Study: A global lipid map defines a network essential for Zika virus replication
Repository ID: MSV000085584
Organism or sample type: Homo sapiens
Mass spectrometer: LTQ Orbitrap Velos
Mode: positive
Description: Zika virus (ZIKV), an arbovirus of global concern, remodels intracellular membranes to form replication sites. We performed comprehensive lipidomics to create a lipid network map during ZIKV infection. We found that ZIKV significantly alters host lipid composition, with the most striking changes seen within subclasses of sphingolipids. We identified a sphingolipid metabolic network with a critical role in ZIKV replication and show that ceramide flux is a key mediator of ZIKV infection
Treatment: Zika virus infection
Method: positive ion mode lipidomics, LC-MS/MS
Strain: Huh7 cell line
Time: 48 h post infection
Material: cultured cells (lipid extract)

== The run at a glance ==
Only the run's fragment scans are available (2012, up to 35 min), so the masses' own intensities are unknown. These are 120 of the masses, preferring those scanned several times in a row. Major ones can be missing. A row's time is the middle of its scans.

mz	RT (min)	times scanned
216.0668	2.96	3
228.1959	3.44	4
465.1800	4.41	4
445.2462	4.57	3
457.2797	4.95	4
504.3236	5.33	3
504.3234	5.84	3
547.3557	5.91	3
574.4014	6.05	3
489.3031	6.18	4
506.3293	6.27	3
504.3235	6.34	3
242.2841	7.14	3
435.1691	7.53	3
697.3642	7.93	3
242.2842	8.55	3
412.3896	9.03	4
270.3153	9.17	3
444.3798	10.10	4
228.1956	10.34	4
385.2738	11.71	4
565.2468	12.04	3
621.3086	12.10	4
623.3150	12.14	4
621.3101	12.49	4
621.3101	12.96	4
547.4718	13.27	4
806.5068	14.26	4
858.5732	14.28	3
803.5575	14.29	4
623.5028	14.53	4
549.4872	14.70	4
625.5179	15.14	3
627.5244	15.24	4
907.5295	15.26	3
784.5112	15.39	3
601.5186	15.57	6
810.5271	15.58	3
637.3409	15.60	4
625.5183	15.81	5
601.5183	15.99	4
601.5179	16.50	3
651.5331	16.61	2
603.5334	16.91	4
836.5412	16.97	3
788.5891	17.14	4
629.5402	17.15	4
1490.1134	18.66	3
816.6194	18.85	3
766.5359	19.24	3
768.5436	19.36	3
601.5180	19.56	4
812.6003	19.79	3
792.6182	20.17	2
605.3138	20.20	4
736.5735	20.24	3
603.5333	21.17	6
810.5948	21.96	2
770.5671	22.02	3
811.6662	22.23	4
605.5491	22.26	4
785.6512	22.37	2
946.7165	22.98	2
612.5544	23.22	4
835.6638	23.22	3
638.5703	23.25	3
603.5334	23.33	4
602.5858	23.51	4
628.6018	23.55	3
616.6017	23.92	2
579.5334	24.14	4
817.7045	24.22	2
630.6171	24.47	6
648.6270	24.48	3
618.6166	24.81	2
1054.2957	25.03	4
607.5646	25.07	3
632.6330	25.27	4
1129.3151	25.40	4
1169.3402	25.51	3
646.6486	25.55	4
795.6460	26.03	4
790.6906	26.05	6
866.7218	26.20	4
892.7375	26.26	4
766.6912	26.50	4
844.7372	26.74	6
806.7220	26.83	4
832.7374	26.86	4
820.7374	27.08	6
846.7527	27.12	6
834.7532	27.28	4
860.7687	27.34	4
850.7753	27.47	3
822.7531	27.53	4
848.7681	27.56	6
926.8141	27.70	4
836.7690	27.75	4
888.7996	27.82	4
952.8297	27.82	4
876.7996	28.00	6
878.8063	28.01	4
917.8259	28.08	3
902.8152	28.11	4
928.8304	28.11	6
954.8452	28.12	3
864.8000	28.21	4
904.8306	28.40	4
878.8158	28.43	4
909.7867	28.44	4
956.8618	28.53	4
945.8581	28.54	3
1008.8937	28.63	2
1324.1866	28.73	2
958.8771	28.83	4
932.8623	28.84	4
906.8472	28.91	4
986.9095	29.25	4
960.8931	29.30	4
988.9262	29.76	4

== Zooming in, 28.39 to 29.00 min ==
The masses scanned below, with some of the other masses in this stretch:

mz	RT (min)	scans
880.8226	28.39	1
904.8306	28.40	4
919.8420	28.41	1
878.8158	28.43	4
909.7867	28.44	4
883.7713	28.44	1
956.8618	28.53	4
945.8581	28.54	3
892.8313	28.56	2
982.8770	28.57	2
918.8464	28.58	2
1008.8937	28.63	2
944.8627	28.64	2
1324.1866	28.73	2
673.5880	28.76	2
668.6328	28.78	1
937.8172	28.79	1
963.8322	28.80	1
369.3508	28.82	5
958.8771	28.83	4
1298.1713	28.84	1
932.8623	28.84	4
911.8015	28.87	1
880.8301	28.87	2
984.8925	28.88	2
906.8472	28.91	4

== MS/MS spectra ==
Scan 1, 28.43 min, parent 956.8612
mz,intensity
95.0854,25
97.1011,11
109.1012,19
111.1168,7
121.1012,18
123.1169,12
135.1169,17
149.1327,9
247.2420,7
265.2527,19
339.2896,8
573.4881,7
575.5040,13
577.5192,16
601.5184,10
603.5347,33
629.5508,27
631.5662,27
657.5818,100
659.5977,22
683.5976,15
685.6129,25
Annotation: Level 3: TG 58:4 | C61H110O6 | [M+NH4]+.
Annotated peaks:
  685.6129 C45H81O4+
  683.5976 C45H79O4+
  659.5977 C43H79O4+
  657.5818 C43H77O4+
  631.5662 C41H75O4+
  629.5508 C41H73O4+
  603.5347 C39H71O4+
  601.5184 C39H69O4+
  577.5192 C37H69O4+
  575.5040 C37H67O4+
  573.4881 C37H65O4+
  339.2896 C21H39O3+
  265.2527 C18H33O+
  247.2420 C18H31+
  149.1327 C11H17+
  135.1169 C10H15+
  123.1169 C9H15+
  121.1012 C9H13+
  111.1168 C8H15+
  109.1012 C8H13+
  97.1011 C7H13+
  95.0854 C7H11+

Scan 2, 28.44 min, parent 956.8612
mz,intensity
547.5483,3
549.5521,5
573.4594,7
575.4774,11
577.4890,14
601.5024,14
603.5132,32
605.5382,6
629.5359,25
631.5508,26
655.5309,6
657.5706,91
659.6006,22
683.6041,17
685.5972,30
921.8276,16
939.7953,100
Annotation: Composition C61H114NO6+; not identified further. Estimated probability 1.00. Likely class: Glycerolipids.
Annotated peaks:
  921.8276 C61H109O5+ (H2O + NH3 lost)
  685.5972 C44H79NO4+•
  657.5706 C42H75NO4+•
  631.5508 C40H73NO4+•
  629.5359 C40H71NO4+•

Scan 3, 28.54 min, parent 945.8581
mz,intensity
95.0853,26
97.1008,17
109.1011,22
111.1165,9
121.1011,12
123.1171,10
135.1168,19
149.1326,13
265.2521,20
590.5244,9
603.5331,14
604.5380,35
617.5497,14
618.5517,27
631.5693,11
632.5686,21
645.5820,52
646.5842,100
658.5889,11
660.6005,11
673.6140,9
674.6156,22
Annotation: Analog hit: TG 55:3 | [M+NH4]+ | delta +29.0265 | +CH3N. (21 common, 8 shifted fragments) Likely C59H109NO6, observed as [M+NH4]+. The scaffold is a hypothesis.
Annotated peaks:
  645.5820 C42H77O4+
  617.5497 C40H73O4+
  265.2521 C18H33O+
  149.1326 C11H17+
  135.1168 C10H15+
  123.1171 C9H15+
  121.1011 C9H13+
  111.1165 C8H15+
  109.1011 C8H13+
  97.1008 C7H13+
  95.0853 C7H11+

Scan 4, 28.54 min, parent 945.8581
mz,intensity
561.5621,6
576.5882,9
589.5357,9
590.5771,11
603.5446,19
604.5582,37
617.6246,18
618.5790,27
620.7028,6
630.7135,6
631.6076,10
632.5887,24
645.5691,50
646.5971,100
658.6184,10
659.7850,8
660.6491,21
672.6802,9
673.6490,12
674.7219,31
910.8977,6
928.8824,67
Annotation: Best ion formula, uncertain: C59H113N2O6+. Another ion of the same compound would help confirm this. Estimated probability 0.89.
Annotated peaks:
  673.6490 C45H85O3+
  646.5971 C38H80NO6+
  645.5691 C41H75NO4+•
  618.5790 C40H76NO3+
  617.6246 C42H81O2+
  603.5446 C38H71N2O3+
  561.5621 C38H73O2+

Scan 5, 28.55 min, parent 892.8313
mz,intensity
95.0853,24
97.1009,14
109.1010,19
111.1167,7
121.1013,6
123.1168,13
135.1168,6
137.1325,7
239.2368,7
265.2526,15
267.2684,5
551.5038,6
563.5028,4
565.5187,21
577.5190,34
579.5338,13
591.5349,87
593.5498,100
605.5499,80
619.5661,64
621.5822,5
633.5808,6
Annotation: [M+NH4]+ of TG 53:1, C56H106O6 (rule-based lipid annotation). Only the total of carbons and double bonds is known.
Annotated peaks:
  633.5808 C41H77O4+
  621.5822 C40H77O4+
  619.5661 C40H75O4+
  605.5499 C39H73O4+
  593.5498 C38H73O4+
  591.5349 C38H71O4+
  579.5338 C37H71O4+
  577.5190 C37H69O4+
  565.5187 C36H69O4+
  563.5028 C36H67O4+
  551.5038 C35H67O4+
  267.2684 C18H35O+
  265.2526 C18H33O+
  239.2368 C16H31O+
  137.1325 C10H17+
  135.1168 C10H15+
  123.1168 C9H15+
  121.1013 C9H13+
  111.1167 C8H15+
  109.1010 C8H13+
  97.1009 C7H13+
  95.0853 C7H11+

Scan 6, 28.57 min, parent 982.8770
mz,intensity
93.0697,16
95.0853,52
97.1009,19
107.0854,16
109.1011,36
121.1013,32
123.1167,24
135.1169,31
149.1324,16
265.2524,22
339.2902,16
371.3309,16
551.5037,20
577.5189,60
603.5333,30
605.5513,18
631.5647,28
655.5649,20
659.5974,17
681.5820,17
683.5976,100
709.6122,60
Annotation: triacylglycerol; TG 60:5; C63H112O6; [M+NH4]+. Only the total of carbons and double bonds is known.
Annotated peaks:
  709.6122 C47H81O4+
  683.5976 C45H79O4+
  681.5820 C45H77O4+
  659.5974 C43H79O4+
  655.5649 C43H75O4+
  631.5647 C41H75O4+
  605.5513 C39H73O4+
  603.5333 C39H71O4+
  577.5189 C37H69O4+
  551.5037 C35H67O4+
  371.3309 C26H43O+
  339.2902 C21H39O3+
  265.2524 C18H33O+
  149.1324 C11H17+
  135.1169 C10H15+
  123.1167 C9H15+
  121.1013 C9H13+
  109.1011 C8H13+
  107.0854 C8H11+
  97.1009 C7H13+
  95.0853 C7H11+
  93.0697 C7H9+

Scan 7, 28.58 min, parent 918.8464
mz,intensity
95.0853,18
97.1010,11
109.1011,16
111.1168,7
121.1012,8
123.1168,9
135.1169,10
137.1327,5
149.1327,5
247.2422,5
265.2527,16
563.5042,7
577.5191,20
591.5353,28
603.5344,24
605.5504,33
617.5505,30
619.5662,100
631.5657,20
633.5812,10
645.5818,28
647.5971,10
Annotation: Level 3: TG 55:2 | C58H108O6 | [M+NH4]+. Sum composition; the individual chains are not resolved.
Annotated peaks:
  647.5971 C42H79O4+
  645.5818 C42H77O4+
  633.5812 C41H77O4+
  631.5657 C41H75O4+
  619.5662 C40H75O4+
  617.5505 C40H73O4+
  605.5504 C39H73O4+
  603.5344 C39H71O4+
  591.5353 C38H71O4+
  577.5191 C37H69O4+
  563.5042 C36H67O4+
  265.2527 C18H33O+
  247.2422 C18H31+
  149.1327 C11H17+
  137.1327 C10H17+
  135.1169 C10H15+
  123.1168 C9H15+
  121.1012 C9H13+
  111.1168 C8H15+
  109.1011 C8H13+
  97.1010 C7H13+
  95.0853 C7H11+

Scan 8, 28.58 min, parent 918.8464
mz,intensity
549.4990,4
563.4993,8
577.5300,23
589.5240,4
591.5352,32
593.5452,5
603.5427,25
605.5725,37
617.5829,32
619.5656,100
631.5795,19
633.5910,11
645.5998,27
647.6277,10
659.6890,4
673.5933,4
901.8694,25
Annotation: Composition C58H112NO6+; not identified further. Estimated probability 0.99. Likely class: Glycerolipids.
Annotated peaks:
  645.5998 C39H81O6+
  619.5656 C40H75O4+
  591.5352 C38H71O4+

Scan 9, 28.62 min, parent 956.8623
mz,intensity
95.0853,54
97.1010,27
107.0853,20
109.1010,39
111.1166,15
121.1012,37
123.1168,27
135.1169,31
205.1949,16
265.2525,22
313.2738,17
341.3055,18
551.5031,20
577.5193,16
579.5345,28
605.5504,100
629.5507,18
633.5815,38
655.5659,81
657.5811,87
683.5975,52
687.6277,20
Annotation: [M+NH4]+ of TG 58:4, C61H110O6 (rule-based lipid annotation). Only the total of carbons and double bonds is known.
Annotated peaks:
  687.6277 C45H83O4+
  683.5975 C45H79O4+
  657.5811 C43H77O4+
  655.5659 C43H75O4+
  633.5815 C41H77O4+
  629.5507 C41H73O4+
  605.5504 C39H73O4+
  579.5345 C37H71O4+
  577.5193 C37H69O4+
  551.5031 C35H67O4+
  341.3055 C21H41O3+
  313.2738 C19H37O3+
  265.2525 C18H33O+
  205.1949 C15H25+
  135.1169 C10H15+
  123.1168 C9H15+
  121.1012 C9H13+
  111.1166 C8H15+
  109.1010 C8H13+
  107.0853 C8H11+
  97.1010 C7H13+
  95.0853 C7H11+

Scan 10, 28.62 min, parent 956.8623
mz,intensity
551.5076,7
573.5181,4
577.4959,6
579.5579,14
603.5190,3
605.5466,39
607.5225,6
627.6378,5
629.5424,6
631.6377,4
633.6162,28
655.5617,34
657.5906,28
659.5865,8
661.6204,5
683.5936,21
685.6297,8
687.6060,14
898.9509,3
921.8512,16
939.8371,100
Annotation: Composition C61H114NO6+; not identified further. Estimated probability 0.98.
Annotated peaks:
  939.8371 C61H111O6+ (NH3 lost)
  921.8512 C61H111NO4+•
  633.6162 C42H81O3+
  631.6377 C43H83O2+

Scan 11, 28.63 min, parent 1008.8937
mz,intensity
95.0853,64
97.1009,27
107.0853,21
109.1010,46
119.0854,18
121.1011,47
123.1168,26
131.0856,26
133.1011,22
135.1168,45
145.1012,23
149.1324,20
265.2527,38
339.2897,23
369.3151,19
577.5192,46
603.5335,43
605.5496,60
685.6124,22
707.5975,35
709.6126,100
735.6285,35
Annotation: Level 3: TG 62:6 | C65H114O6 | [M+NH4]+. Sum composition; the individual chains are not resolved.
Annotated peaks:
  735.6285 C49H83O4+
  709.6126 C47H81O4+
  707.5975 C47H79O4+
  685.6124 C45H81O4+
  605.5496 C39H73O4+
  603.5335 C39H71O4+
  577.5192 C37H69O4+
  369.3151 C26H41O+
  339.2897 C21H39O3+
  265.2527 C18H33O+
  149.1324 C11H17+
  145.1012 C11H13+
  135.1168 C10H15+
  133.1011 C10H13+
  131.0856 C10H11+
  123.1168 C9H15+
  121.1011 C9H13+
  119.0854 C9H11+
  109.1010 C8H13+
  107.0853 C8H11+
  97.1009 C7H13+
  95.0853 C7H11+

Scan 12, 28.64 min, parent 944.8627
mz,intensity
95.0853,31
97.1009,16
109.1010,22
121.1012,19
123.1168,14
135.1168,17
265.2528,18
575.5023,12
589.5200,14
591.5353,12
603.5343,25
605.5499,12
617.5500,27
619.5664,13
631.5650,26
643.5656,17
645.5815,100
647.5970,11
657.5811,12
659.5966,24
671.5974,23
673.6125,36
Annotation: [M+NH4]+ of TG 57:3, C60H110O6 (rule-based lipid annotation). Only the total of carbons and double bonds is known.
Annotated peaks:
  673.6125 C44H81O4+
  671.5974 C44H79O4+
  659.5966 C43H79O4+
  657.5811 C43H77O4+
  647.5970 C42H79O4+
  645.5815 C42H77O4+
  643.5656 C42H75O4+
  631.5650 C41H75O4+
  619.5664 C40H75O4+
  617.5500 C40H73O4+
  605.5499 C39H73O4+
  603.5343 C39H71O4+
  591.5353 C38H71O4+
  589.5200 C38H69O4+
  575.5023 C37H67O4+
  265.2528 C18H33O+
  135.1168 C10H15+
  123.1168 C9H15+
  121.1012 C9H13+
  109.1010 C8H13+
  97.1009 C7H13+
  95.0853 C7H11+

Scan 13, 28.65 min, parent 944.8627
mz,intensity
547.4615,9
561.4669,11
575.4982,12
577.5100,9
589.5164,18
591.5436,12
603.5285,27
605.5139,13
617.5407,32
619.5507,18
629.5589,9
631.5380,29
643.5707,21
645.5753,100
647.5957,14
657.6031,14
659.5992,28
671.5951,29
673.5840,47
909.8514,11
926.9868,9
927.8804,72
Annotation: Level 3: TG 57:3 | C60H110O6 | [M+NH4]+. Only the total of carbons and double bonds is known.
Annotated peaks:
  909.8514 C60H111NO4+•
  671.5951 C44H79O4+
  659.5992 C43H79O4+
  657.6031 C40H81O6+
  647.5957 C42H79O4+
  619.5507 C39H73NO4+•
  605.5139 C38H69O5+
  589.5164 C38H69O4+

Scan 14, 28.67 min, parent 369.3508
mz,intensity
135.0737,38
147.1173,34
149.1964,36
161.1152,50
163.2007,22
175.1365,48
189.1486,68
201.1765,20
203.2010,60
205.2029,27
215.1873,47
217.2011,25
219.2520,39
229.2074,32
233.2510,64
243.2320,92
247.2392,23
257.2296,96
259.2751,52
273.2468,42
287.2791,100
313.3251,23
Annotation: Best ion formula, uncertain: C27H45+. This scan alone may not settle the call. Much of the strong signal is not assigned to this ion.

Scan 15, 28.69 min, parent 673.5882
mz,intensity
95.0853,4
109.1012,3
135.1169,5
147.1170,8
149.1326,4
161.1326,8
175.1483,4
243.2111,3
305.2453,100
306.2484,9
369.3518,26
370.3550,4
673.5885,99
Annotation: Ion C45H78NaO2+, likely [M+Na]+ of C45H78O2; structure open. Estimated probability 0.97. Likely class: Steroids and steroid derivatives.
Annotated peaks:
  673.5885 C45H78NaO2+ precursor
  369.3518 C27H45+
  305.2453 C18H34NaO2+
  175.1483 C13H19+
  161.1326 C12H17+
  147.1170 C11H15+
  135.1169 C10H15+

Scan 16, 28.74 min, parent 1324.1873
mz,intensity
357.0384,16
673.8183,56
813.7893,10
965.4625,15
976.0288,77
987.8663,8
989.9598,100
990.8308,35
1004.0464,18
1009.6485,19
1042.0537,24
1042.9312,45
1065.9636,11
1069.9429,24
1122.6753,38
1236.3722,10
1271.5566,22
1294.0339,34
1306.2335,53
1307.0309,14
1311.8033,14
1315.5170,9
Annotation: Composition C90H156NaO4+; not identified further. Another ion of the same compound would help confirm this.

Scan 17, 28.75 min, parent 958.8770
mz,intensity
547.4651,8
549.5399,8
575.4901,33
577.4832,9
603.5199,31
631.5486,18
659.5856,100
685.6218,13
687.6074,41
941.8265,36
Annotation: Composition C61H116NO6+; not identified further. Estimated probability 1.00.
Annotated peaks:
  659.5856 C42H77NO4+•
  603.5199 C38H69NO4+•
  577.4832 C36H65O5+
  575.4901 C36H65NO4+•

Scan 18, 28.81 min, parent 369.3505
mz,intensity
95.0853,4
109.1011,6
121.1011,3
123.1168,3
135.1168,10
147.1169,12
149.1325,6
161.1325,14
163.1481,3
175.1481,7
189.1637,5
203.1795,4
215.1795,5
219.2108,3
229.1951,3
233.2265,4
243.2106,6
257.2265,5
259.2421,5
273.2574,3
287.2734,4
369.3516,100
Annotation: Composition C27H45+; not identified further. Estimated probability 1.00.
Annotated peaks:
  369.3516 C27H45+ precursor
  287.2734 C21H35+ (C6H10 lost)
  273.2574 C20H33+ (C7H12 lost)
  259.2421 C19H31+
  257.2265 C19H29+
  243.2106 C18H27+
  233.2265 C17H29+
  229.1951 C17H25+
  219.2108 C16H27+
  215.1795 C16H23+
  203.1795 C15H23+
  189.1637 C14H21+
  175.1481 C13H19+
  163.1481 C12H19+
  161.1325 C12H17+
  149.1325 C11H17+
  147.1169 C11H15+
  135.1168 C10H15+
  123.1168 C9H15+
  121.1011 C9H13+
  109.1011 C8H13+
  95.0853 C7H11+

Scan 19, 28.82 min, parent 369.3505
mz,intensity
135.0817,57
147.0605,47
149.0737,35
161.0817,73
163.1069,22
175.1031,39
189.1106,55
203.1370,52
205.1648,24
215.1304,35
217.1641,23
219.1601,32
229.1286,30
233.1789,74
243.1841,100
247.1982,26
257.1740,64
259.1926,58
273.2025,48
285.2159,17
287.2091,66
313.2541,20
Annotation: Composition C27H45+; not identified further. This scan alone may not settle the call. Much of the strong signal is not assigned to this ion.

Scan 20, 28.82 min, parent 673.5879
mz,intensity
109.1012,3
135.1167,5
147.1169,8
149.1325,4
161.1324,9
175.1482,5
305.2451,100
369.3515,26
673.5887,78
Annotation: Ion C45H78NaO2+, likely [M+Na]+ of C45H78O2; structure open. Estimated probability 0.97. Likely class: Steroids and steroid derivatives.
Annotated peaks:
  673.5887 C45H78NaO2+ precursor
  369.3515 C27H45+
  305.2451 C18H34NaO2+
  175.1482 C13H19+
  161.1324 C12H17+
  149.1325 C11H17+
  147.1169 C11H15+
  135.1167 C10H15+

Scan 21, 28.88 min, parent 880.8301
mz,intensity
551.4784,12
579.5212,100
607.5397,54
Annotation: Composition C55H110NO6+; not identified further. Estimated probability 1.00.

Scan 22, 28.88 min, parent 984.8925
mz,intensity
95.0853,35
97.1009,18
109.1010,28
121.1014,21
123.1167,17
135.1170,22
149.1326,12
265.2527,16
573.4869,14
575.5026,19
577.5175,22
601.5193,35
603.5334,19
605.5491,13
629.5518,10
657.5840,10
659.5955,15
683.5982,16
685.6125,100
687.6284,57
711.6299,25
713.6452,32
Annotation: Lipid: TG 60:4 (C63H114O6, [M+NH4]+). Sum composition; the individual chains are not resolved.
Annotated peaks:
  713.6452 C47H85O4+
  711.6299 C47H83O4+
  687.6284 C45H83O4+
  685.6125 C45H81O4+
  683.5982 C45H79O4+
  659.5955 C43H79O4+
  657.5840 C43H77O4+
  629.5518 C41H73O4+
  605.5491 C39H73O4+
  603.5334 C39H71O4+
  601.5193 C39H69O4+
  577.5175 C37H69O4+
  575.5026 C37H67O4+
  573.4869 C37H65O4+
  265.2527 C18H33O+
  149.1326 C11H17+
  135.1170 C10H15+
  123.1167 C9H15+
  121.1014 C9H13+
  109.1010 C8H13+
  97.1009 C7H13+
  95.0853 C7H11+

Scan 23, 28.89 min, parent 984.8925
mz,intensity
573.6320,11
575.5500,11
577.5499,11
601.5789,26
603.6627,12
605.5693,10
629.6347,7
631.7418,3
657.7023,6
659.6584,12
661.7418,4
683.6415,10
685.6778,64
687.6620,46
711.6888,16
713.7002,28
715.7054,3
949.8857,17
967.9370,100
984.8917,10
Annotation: Best ion formula, uncertain: C63H118NO6+.

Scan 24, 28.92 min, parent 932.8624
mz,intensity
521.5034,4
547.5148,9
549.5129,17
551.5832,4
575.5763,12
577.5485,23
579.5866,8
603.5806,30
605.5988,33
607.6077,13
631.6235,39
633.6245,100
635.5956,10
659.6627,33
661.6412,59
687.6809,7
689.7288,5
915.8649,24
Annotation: Composition C59H114NO6+; not identified further.

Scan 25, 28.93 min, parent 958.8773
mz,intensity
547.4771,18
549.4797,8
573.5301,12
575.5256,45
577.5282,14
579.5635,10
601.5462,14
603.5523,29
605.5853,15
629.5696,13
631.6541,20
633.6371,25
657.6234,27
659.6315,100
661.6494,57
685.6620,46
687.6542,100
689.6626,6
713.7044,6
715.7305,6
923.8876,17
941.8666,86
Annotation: Best ion formula, uncertain: C61H116NO6+. Estimated probability 0.89.
Annotated peaks:
  715.7305 C49H95O2+
  687.6542 C45H85NO3+•
  661.6494 C44H85O3+
  659.6315 C44H83O3+
  629.5696 C38H77O6+
  605.5853 C40H77O3+
  575.5256 C34H71O6+

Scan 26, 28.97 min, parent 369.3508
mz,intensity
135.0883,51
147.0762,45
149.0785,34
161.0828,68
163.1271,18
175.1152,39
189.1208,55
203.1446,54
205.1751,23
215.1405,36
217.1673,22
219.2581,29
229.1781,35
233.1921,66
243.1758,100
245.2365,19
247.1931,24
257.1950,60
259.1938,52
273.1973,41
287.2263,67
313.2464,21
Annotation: Composition C27H45+; not identified further. This scan alone may not settle the call. Much of the strong signal is not assigned to this ion.

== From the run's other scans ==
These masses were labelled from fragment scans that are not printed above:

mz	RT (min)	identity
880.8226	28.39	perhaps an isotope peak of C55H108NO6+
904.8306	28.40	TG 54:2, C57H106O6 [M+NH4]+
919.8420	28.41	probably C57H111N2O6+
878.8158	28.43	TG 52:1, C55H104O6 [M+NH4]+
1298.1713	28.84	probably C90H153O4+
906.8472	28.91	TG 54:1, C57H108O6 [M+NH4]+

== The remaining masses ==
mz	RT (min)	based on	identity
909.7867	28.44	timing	probably [M+Na]+ of the molecule that gives 904.8306 (TG 54:2)
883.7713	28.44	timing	probably [M+Na]+ of the molecule that gives 878.8158 (TG 52:1)
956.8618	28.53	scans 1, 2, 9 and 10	TG 58:4, C61H110O6 [M+NH4]+
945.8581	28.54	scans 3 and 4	probably C59H109NO6 [M+NH4]+
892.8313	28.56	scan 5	TG 53:1, C56H106O6 [M+NH4]+
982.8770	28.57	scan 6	TG 60:5, C63H112O6 [M+NH4]+
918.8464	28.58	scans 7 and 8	TG 55:2, C58H108O6 [M+NH4]+
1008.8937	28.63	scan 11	TG 62:6, C65H114O6 [M+NH4]+
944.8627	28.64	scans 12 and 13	TG 57:3, C60H110O6 [M+NH4]+
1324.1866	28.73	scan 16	probably C90H156NaO4+
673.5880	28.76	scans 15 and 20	probably C45H78O2 [M+Na]+
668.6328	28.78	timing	probably [M+NH4]+ of the molecule that gives 673.5880 (C45H78O2)
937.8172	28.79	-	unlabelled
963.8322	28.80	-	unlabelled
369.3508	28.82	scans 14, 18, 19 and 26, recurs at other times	tentatively C27H45+ (the spectrum may be mixed) (perhaps background, or a peak's tail)
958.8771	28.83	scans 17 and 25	C61H116NO6+
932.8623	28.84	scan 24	probably C59H114NO6+
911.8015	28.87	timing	probably [M+Na]+ of the molecule that gives 906.8472 (TG 54:1)
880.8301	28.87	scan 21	C55H110NO6+
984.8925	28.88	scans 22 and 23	TG 60:4, C63H114O6 [M+NH4]+

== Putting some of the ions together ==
- At 28.40 min, 2 masses probably come from one molecule, TG 54:2 (C57H106O6): 904.8306 [M+NH4]+ and 909.7867 [M+Na]+.
- At 28.43 min, 2 masses probably come from one molecule, TG 52:1 (C55H104O6): 878.8158 [M+NH4]+ and 883.7713 [M+Na]+.
- At 28.76 min, 2 masses probably come from one molecule, C45H78O2: 673.5880 [M+Na]+ and 668.6328 [M+NH4]+.
- At 28.91 min, 2 masses probably come from one molecule, TG 54:1 (C57H108O6): 906.8472 [M+NH4]+ and 911.8015 [M+Na]+.